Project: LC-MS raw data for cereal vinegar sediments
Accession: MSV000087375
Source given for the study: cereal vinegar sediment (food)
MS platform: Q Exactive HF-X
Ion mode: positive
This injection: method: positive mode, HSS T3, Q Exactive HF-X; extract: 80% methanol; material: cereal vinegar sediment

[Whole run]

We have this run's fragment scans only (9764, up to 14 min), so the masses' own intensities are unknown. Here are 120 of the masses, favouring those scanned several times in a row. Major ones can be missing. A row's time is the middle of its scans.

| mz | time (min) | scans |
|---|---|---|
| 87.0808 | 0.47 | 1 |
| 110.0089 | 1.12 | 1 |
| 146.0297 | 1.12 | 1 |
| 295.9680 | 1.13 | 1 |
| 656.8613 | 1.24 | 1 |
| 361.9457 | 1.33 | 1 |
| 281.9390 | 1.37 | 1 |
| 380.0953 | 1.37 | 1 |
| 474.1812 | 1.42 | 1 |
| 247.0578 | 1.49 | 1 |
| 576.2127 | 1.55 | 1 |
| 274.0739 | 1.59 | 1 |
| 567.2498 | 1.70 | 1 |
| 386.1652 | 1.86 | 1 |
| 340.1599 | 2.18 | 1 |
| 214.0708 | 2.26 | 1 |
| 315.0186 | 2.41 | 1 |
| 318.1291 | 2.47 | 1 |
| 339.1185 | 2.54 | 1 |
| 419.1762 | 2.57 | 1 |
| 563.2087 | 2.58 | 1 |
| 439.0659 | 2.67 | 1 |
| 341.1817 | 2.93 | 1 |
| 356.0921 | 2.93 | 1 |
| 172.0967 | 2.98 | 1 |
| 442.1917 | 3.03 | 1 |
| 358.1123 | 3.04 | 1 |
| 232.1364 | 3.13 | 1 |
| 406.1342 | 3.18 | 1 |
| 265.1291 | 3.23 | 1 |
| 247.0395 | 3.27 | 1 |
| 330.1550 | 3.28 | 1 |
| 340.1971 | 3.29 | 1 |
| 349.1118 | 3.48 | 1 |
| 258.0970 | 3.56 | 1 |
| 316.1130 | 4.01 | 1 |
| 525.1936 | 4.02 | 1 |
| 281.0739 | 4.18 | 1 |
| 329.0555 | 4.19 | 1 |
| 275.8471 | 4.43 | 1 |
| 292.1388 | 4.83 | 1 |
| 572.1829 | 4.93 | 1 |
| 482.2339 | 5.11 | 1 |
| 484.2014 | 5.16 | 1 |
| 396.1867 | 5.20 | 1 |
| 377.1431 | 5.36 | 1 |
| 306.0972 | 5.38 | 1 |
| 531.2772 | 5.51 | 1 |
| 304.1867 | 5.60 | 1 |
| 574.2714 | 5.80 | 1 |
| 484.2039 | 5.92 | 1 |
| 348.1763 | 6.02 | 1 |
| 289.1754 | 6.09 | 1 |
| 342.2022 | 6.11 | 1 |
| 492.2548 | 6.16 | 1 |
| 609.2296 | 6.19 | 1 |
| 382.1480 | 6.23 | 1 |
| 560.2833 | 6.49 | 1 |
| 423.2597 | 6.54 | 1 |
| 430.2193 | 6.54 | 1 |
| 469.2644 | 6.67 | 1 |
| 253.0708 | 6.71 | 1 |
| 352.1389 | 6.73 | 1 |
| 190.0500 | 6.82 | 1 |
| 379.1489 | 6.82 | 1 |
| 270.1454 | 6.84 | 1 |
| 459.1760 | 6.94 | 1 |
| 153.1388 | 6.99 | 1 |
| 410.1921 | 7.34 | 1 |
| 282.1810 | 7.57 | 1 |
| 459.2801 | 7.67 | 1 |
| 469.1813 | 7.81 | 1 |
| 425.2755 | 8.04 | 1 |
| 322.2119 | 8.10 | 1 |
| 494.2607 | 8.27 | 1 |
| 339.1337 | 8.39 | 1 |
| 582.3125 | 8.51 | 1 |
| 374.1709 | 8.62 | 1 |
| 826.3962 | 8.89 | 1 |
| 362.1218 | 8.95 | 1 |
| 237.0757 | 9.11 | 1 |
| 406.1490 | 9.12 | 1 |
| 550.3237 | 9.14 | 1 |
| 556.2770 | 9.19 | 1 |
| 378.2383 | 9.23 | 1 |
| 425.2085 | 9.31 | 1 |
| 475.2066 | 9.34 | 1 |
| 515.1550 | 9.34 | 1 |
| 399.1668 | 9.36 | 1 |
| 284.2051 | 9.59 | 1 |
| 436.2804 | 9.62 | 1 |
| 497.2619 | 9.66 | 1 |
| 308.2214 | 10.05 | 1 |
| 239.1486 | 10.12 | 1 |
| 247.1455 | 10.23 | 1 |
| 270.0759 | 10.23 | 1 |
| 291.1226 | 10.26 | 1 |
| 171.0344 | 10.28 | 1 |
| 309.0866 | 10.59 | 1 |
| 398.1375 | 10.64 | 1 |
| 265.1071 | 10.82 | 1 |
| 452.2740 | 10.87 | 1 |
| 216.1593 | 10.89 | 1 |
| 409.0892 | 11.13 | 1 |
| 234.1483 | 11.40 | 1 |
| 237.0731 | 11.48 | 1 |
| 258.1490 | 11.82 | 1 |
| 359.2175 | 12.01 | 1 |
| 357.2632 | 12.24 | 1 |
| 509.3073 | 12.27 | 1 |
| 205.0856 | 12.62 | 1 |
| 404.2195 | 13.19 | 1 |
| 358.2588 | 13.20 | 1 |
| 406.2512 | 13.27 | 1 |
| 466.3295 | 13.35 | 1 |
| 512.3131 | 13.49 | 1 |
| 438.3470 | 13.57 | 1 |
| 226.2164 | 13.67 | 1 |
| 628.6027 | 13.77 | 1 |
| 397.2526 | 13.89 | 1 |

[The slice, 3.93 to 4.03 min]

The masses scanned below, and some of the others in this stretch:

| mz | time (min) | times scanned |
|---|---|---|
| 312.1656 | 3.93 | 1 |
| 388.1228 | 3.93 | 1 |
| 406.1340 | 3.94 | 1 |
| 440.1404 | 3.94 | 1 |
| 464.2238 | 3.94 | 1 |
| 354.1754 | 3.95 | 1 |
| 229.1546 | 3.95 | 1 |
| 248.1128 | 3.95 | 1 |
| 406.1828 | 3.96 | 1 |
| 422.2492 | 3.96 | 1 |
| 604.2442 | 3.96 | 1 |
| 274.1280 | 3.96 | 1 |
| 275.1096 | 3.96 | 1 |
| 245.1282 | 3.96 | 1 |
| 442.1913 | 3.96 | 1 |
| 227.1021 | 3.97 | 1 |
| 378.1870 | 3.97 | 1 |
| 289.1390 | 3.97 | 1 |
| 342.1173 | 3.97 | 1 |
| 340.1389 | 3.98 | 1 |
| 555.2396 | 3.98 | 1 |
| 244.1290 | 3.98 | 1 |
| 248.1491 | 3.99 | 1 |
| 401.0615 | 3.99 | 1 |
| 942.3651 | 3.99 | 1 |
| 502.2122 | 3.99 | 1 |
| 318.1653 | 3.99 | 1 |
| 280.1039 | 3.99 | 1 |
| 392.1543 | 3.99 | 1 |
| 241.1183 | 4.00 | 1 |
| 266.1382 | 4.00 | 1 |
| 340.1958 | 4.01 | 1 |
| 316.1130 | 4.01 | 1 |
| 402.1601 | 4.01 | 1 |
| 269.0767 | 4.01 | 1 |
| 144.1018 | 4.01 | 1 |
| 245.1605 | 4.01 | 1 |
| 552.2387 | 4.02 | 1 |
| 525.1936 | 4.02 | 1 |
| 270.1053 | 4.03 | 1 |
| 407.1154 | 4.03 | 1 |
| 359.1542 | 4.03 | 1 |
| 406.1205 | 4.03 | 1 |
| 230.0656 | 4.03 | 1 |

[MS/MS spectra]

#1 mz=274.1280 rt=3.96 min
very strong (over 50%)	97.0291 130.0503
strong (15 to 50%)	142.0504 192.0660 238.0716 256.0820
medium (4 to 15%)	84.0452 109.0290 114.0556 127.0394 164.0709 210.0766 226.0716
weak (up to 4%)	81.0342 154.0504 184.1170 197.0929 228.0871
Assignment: Best ion formula, uncertain: C12H20NO6+. (p = 0.90).
Fragment ions:
- 84.0452: C4H6NO+ (C8H14O5 lost)
- 97.0291: C5H5O2+ (C7H15NO4 lost)
- 109.0290: C6H5O2+ (C6H15NO4 lost)
- 114.0556: C5H8NO2+ (C7H12O4 lost)
- 127.0394: C6H7O3+ (C6H13NO3 lost)
- 130.0503: C5H8NO3+ (C7H12O3 lost)
- 142.0504: C6H8NO3+ (C6H12O3 lost)
- 164.0709: C9H10NO2+
- 192.0660: C10H10NO3+
- 210.0766: C10H12NO4+
- 226.0716: C10H12NO5+

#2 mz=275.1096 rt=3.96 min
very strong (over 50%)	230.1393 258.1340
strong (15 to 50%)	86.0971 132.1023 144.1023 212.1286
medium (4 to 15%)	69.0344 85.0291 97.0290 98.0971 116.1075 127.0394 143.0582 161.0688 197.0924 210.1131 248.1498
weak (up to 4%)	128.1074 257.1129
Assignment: By mass alone: 97.0290 C5H5O2+, 85.0291 C4H5O2+.

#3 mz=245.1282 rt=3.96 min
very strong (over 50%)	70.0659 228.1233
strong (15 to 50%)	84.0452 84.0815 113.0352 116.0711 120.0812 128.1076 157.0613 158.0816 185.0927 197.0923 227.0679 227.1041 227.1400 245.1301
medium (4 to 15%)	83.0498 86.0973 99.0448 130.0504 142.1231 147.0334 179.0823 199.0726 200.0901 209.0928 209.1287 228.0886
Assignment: Composition C14H17N2O2+; not identified further.

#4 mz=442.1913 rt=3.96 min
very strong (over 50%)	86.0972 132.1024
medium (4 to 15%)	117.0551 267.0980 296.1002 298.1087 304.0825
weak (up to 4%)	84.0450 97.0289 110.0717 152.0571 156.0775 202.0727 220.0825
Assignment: By mass alone: 132.1024 C6H14NO2+, 86.0972 C5H12N+. Possible markers: 86.0972 (leucine or isoleucine immonium).

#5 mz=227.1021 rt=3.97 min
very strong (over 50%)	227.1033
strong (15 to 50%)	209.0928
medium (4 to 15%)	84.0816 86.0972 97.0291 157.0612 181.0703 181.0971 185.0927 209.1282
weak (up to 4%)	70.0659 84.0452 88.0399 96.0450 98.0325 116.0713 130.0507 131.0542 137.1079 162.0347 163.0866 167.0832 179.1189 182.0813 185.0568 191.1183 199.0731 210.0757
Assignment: Composition C10H15N2O4+; not identified further. (p = 1.00). Likely class: Carboxylic acids and derivatives.
Fragment ions:
- 70.0659: C4H8N+ (C6H7NO4 lost)
- 84.0452: C4H6NO+ (C6H9NO3 lost)
- 84.0816: C5H10N+ (C5H5NO4 lost)
- 86.0972: C5H12N+ (C5H3NO4 lost)
- 88.0399: C3H6NO2+ (C7H9NO2 lost)
- 96.0450: C5H6NO+ (C5H9NO3 lost)
- 97.0291: C5H5O2+ (C5H10N2O2 lost)
- 116.0713: C5H10NO2+ (C5H5NO2 lost)
- 130.0507: C5H8NO3+ (C5H7NO lost)
- 137.1079: C8H13N2+ (C2H2O4 lost)
- 157.0612: C6H9N2O3+ (C4H6O lost)
- 163.0866: C9H11N2O+ (CH2O2 + H2O lost)
- 167.0832: C8H11N2O2+ (C2H4O2 lost)
- 181.0971: C9H13N2O2+ (CH2O2 lost)
- 182.0813: C9H12NO3+ (CH3NO lost)
- 185.0568: C7H9N2O4+ (C3H6 lost)
- 185.0927: C8H13N2O3+ (C2H2O lost)
- 199.0731: C8H11N2O4+ (C2H4 lost)
- 209.0928: C10H13N2O3+ (H2O lost)
- 227.1033: precursor

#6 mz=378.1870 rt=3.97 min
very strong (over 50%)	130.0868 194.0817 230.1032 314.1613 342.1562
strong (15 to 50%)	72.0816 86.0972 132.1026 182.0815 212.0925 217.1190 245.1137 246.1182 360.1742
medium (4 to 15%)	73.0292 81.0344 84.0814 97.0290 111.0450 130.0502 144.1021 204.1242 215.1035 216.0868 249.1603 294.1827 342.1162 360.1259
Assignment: By mass alone: 132.1026 C6H14NO2+, 130.0868 C6H12NO2+, 130.0502 C5H8NO3+, 111.0450 C6H7O2+, 97.0290 C5H5O2+, 86.0972 C5H12N+, 84.0814 C5H10N+, 81.0344 C5H5O+, 73.0292 C3H5O2+, 72.0816 C4H10N+. Possible markers: 86.0972 (leucine or isoleucine immonium).

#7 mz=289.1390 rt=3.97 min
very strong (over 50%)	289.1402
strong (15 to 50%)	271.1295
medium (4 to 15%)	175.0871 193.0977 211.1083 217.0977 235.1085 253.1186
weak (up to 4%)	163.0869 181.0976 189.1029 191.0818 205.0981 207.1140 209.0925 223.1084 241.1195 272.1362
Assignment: Ion C12H21N2O6+, likely [M+H]+ of C12H20N2O6; structure open. (p = 0.99). Likely class: Diazines.
Fragment ions:
- 163.0869: C9H11N2O+
- 175.0871: C10H11N2O+
- 181.0976: C9H13N2O2+ (C3H8O4 lost)
- 189.1029: C11H13N2O+
- 191.0818: C10H11N2O2+
- 193.0977: C10H13N2O2+
- 205.0981: C11H13N2O2+
- 211.1083: C10H15N2O3+ (C2H6O3 lost)
- 217.0977: C12H13N2O2+
- 223.1084: C11H15N2O3+
- 235.1085: C12H15N2O3+ (3 H2O lost)
- 241.1195: C11H17N2O4+ (CH4O2 lost)
- 253.1186: C12H17N2O4+ (2 H2O lost)
- 271.1295: C12H19N2O5+ (H2O lost)
- 289.1402: precursor
Chance of each structure for C12H20N2O6 [M+H]+:
- 4-[6-(2,3,4-trihydroxybutyl)pyrazin-2-yl]butane-1,2,3-triol, OCC(O)C(O)Cc1cncc(CC(O)C(O)CO)n1 (13%)
- 1-[5-(3,4-dihydroxybutyl)pyrazin-2-yl]butane-1,2,3,4-tetrol, OCC(O)CCc1cnc(C(O)C(O)C(O)CO)cn1 (9%)
- 4-[5-(2,3,4-trihydroxybutyl)pyrazin-2-yl]butane-1,2,3-triol, OCC(O)C(O)Cc1cnc(CC(O)C(O)CO)cn1 (in silico) (6%)
- 1-[5-(4,4-dihydroxybutyl)pyrazin-2-yl]butane-1,2,3,4-tetrol, OCC(O)C(O)C(O)c1cnc(CCCC(O)O)cn1 (3%)
- none of these (69%)

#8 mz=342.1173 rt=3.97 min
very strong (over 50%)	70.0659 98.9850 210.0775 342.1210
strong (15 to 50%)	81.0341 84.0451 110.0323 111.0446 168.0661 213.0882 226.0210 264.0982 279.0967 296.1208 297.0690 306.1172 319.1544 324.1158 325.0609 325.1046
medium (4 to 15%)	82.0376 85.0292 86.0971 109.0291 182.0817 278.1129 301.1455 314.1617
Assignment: By mass alone: 168.0661 C8H10NO3+, 111.0446 C6H7O2+, 109.0291 C6H5O2+, 86.0971 C5H12N+, 85.0292 C4H5O2+, 84.0451 C4H6NO+, 81.0341 C5H5O+, 70.0659 C4H8N+. Possible markers: 84.0451 (glutamate or glutamine fragment), 70.0659 (proline immonium).

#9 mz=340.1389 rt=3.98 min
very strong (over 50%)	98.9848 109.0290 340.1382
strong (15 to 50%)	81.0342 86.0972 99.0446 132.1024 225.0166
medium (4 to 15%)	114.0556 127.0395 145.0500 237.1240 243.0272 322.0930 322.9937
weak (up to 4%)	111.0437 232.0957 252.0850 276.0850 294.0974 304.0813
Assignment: By mass alone: 145.0500 C6H9O4+, 132.1024 C6H14NO2+, 127.0395 C6H7O3+, 114.0556 C5H8NO2+, 109.0290 C6H5O2+, 99.0446 C5H7O2+, 86.0972 C5H12N+, 81.0342 C5H5O+. Possible markers: 86.0972 (leucine or isoleucine immonium).

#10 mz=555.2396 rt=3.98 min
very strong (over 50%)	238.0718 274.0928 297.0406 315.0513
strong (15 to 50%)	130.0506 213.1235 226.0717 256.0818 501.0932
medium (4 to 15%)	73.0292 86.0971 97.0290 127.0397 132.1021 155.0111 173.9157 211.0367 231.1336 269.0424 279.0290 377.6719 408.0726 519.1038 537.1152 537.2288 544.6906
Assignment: By mass alone: 132.1021 C6H14NO2+, 130.0506 C5H8NO3+, 127.0397 C6H7O3+, 97.0290 C5H5O2+, 86.0971 C5H12N+, 73.0292 C3H5O2+.

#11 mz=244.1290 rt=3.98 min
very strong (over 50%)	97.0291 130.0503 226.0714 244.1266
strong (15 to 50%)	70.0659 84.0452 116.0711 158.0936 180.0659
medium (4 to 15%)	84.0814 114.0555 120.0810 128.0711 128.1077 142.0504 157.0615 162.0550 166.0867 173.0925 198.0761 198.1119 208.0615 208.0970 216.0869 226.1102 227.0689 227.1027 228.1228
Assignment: Precursor loses NH3 to 227.1027. By mass alone: 173.0925 C7H13N2O3+, 158.0936 C6H12N3O2+, 157.0615 C6H9N2O3+, 142.0504 C6H8NO3+, 130.0503 C5H8NO3+, 128.1077 C7H14NO+, 128.0711 C6H10NO2+, 120.0810 C8H10N+, 116.0711 C5H10NO2+, 114.0555 C5H8NO2+, 97.0291 C5H5O2+, 84.0814 C5H10N+, 84.0452 C4H6NO+, 70.0659 C4H8N+. Possible markers: 84.0452 (glutamate or glutamine fragment), 70.0659 (proline immonium).

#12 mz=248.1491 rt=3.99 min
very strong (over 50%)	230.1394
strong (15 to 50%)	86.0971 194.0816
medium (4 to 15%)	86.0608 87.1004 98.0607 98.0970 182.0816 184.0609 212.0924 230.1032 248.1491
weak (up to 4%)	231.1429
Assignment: Ion C11H22NO5+, likely [M+H]+ of C11H21NO5; structure open. (p = 0.93).
Fragment ions:
- 86.0608: C4H8NO+ (C7H14O4 lost)
- 86.0971: C5H12N+ (C6H10O5 lost)
- 98.0607: C5H8NO+ (C6H14O4 lost)
- 98.0970: C6H12N+ (C5H10O5 lost)
- 182.0816: C9H12NO3+
- 230.1394: C11H20NO4+ (H2O lost)
- 248.1491: precursor
Chance of each structure for C11H21NO5 [M+H]+:
- OCC1OC(O)(CN2CCCCC2)C(O)C1O (12%)
- 2-(hydroxymethyl)-6-piperidin-1-yloxane-3,4,5-triol, OCC1OC(N2CCCCC2)C(O)C(O)C1O (5%)
- none of these (83%)

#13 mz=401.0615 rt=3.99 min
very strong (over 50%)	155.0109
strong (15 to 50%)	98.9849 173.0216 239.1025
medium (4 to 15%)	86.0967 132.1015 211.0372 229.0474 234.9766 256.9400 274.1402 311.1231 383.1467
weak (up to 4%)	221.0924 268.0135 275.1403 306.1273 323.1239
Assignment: Tentatively bis(glycerophospho)glycerol, O=P(O)(OCC(O)CO)OCC(O)COP(=O)(O)OCC(O)CO or a related isomer (C9H22O13P2, [M+H]+). (p = 0.51).
Fragment ions:
- 98.9849: H4O4P+
- 155.0109: C3H8O5P+
- 173.0216: C3H10O6P+
- 211.0372: C6H12O6P+
- 229.0474: C6H14O7P+ (C3H9O6P lost)

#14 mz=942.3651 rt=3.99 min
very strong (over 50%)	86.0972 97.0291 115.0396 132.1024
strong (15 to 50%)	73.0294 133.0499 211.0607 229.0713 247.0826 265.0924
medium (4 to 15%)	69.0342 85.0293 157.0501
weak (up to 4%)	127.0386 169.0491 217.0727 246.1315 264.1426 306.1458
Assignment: By mass alone: 157.0501 C7H9O4+, 132.1024 C6H14NO2+, 115.0396 C5H7O3+, 97.0291 C5H5O2+, 86.0972 C5H12N+, 85.0293 C4H5O2+, 69.0342 C4H5O+. Possible markers: 86.0972 (leucine or isoleucine immonium).

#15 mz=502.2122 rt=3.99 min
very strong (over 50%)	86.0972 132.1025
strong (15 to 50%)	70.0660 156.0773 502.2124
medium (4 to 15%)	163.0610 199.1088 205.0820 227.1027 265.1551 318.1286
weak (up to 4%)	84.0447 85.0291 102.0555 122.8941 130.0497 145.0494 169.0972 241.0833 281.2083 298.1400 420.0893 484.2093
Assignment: By mass alone: 163.0610 C6H11O5+, 156.0773 C6H10N3O2+, 132.1025 C6H14NO2+, 86.0972 C5H12N+, 70.0660 C4H8N+. Possible markers: 86.0972 (leucine or isoleucine immonium), 70.0660 (proline immonium).

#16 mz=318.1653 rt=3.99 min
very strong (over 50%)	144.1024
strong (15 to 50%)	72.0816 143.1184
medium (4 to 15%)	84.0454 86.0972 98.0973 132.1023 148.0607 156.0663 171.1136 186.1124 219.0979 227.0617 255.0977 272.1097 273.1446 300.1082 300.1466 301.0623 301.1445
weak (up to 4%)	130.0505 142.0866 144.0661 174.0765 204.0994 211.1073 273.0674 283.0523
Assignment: Ion C13H24N3O6+, likely [M+H]+ of C13H23N3O6; structure open. (p = 1.00).
Fragment ions:
- 72.0816: C4H10N+
- 84.0454: C4H6NO+
- 86.0972: C5H12N+
- 98.0973: C6H12N+
- 132.1023: C6H14NO2+ (C7H10N2O4 lost)
- 143.1184: C7H15N2O+ (C6H9NO5 lost)
- 144.1024: C7H14NO2+ (C6H10N2O4 lost)
- 148.0607: C5H10NO4+ (C8H14N2O2 lost)
- 156.0663: C7H10NO3+ (C6H14N2O3 lost)
- 171.1136: C8H15N2O2+ (C5H9NO4 lost)
- 186.1124: C9H16NO3+ (C4H8N2O3 lost)
- 219.0979: C8H15N2O5+ (C5H9NO lost)

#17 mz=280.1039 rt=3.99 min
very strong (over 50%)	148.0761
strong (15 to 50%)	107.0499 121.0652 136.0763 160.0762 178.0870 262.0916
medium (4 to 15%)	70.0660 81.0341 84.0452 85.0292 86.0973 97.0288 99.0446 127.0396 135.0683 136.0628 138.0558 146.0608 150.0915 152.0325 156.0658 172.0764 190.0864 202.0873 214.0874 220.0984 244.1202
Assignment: Formula C11H13N5O4 ([M+H]+), rings plus double bonds: 8. No structure assigned.
Fragment ions:
- 70.0660: C4H8N+
- 81.0341: C5H5O+ (C6H9N5O3 lost)
- 84.0452: C4H6NO+ (C7H8N4O3 lost)
- 85.0292: C4H5O2+ (C7H9N5O2 lost)
- 97.0288: C5H5O2+ (C6H9N5O2 lost)
- 99.0446: C5H7O2+ (C6H7N5O2 lost)
- 107.0499: C7H7O+ (C4H7N5O3 lost)
- 121.0652: C8H9O+ (C3H5N5O3 lost)
- 127.0396: C6H7O3+ (C5H7N5O lost)
- 136.0628: C5H6N5+ (C6H8O4 lost)
- 136.0763: C8H10NO+ (C3H4N4O3 lost)
- 138.0558: C7H8NO2+ (C4H6N4O2 lost)
- 146.0608: C9H8NO+ (C2H6N4O3 lost)
- 148.0761: C9H10NO+ (C2H4N4O3 lost)
- 150.0915: C9H12NO+ (C2H2N4O3 lost)
- 156.0658: C7H10NO3+ (C4H4N4O lost)

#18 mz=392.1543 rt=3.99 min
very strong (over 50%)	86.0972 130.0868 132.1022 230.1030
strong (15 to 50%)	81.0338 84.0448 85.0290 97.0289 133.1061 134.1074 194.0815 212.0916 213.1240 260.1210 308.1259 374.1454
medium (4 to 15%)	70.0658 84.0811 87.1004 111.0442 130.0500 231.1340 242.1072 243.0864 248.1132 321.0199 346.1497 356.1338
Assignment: Precursor loses H2O to 374.1454, C6H10O5 to 230.1030, C6H12O6 to 212.0916. By mass alone: 132.1022 C6H14NO2+, 130.0868 C6H12NO2+, 130.0500 C5H8NO3+, 111.0442 C6H7O2+, 97.0289 C5H5O2+, 86.0972 C5H12N+, 85.0290 C4H5O2+, 84.0811 C5H10N+, 84.0448 C4H6NO+, 81.0338 C5H5O+, 70.0658 C4H8N+. Possible markers: 86.0972 (leucine or isoleucine immonium), 84.0448 (glutamate or glutamine fragment).

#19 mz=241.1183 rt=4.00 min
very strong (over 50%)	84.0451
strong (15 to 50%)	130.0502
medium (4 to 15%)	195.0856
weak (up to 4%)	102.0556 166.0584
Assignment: Ion C11H17N2O4+, likely [M+H]+ of C11H16N2O4; structure open. (p = 0.74). Likely class: Carboxylic acids and derivatives.
Fragment ions:
- 84.0451: C4H6NO+ (C7H11NO3 lost)
- 130.0502: C5H8NO3+ (C6H9NO lost)

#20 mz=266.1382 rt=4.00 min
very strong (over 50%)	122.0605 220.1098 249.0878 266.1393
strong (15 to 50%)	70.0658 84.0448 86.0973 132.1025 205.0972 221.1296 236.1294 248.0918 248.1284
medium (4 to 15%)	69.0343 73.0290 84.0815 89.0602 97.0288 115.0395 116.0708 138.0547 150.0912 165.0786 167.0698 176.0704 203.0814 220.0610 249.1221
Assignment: Best ion formula, uncertain: C14H20NO4+. (p = 0.84).
Fragment ions:
- 69.0343: C4H5O+ (C10H15NO3 lost)
- 70.0658: C4H8N+ (C10H12O4 lost)
- 73.0290: C3H5O2+ (C11H15NO2 lost)
- 84.0448: C4H6NO+ (C10H14O3 lost)
- 84.0815: C5H10N+ (C9H10O4 lost)
- 86.0973: C5H12N+ (C9H8O4 lost)
- 97.0288: C5H5O2+ (C9H15NO2 lost)
- 115.0395: C5H7O3+ (C9H13NO lost)
- 116.0708: C5H10NO2+ (C9H10O2 lost)
- 122.0605: C7H8NO+ (C7H12O3 lost)
- 132.1025: C6H14NO2+ (C8H6O2 lost)
- 138.0547: C7H8NO2+ (C7H12O2 lost)
- 150.0912: C9H12NO+ (C5H8O3 lost)
- 165.0786: C9H11NO2+•
- 176.0704: C10H10NO2+ (C4H10O2 lost)
- 220.1098: C13H16O3+•
- 236.1294: C13H18NO3+ (CH2O lost)
- 248.1284: C14H18NO3+ (H2O lost)
- 266.1393: precursor

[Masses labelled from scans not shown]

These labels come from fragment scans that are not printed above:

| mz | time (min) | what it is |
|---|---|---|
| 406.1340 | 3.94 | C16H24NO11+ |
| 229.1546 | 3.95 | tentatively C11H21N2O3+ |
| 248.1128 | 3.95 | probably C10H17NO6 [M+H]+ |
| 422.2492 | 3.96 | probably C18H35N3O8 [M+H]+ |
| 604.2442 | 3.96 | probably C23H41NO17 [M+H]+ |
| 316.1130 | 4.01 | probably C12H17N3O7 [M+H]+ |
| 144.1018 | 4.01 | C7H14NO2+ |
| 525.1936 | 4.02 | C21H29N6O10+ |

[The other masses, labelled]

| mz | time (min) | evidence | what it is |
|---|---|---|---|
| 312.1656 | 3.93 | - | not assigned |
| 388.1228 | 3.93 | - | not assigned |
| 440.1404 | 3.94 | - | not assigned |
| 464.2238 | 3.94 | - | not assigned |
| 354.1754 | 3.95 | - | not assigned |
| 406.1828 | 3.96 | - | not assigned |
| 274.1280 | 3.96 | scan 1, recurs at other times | tentatively C12H20NO6+ (perhaps background, or a peak's tail) |
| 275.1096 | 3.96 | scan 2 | not assigned |
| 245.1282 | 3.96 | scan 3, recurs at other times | probably C14H17N2O2+ (perhaps background, or a peak's tail) |
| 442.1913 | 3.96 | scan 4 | not assigned |
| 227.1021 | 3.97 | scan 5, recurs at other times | C10H15N2O4+ (perhaps background, or a peak's tail) |
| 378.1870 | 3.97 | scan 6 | not assigned |
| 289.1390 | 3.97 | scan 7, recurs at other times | probably C12H20N2O6 [M+H]+ (perhaps background, or a peak's tail) |
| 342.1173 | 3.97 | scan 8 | not assigned |
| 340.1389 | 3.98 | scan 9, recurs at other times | not assigned (perhaps background, or a peak's tail) |
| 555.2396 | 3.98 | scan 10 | not assigned |
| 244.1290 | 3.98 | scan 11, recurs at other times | not assigned (perhaps background, or a peak's tail) |
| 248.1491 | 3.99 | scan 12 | probably C11H21NO5 [M+H]+ |
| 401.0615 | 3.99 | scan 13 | tentatively bis(glycerophospho)glycerol or an isomer, C9H22O13P2 [M+H]+ |
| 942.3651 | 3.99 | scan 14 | not assigned |
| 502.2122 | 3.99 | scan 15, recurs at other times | not assigned (perhaps background, or a peak's tail) |
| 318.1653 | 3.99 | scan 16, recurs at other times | probably C13H23N3O6 [M+H]+ (perhaps background, or a peak's tail) |
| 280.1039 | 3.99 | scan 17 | probably C11H13N5O4 [M+H]+ |
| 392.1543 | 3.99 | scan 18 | not assigned |
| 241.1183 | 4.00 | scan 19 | probably C11H16N2O4 [M+H]+ |
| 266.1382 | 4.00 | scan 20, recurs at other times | tentatively C14H20NO4+ (perhaps background, or a peak's tail) |
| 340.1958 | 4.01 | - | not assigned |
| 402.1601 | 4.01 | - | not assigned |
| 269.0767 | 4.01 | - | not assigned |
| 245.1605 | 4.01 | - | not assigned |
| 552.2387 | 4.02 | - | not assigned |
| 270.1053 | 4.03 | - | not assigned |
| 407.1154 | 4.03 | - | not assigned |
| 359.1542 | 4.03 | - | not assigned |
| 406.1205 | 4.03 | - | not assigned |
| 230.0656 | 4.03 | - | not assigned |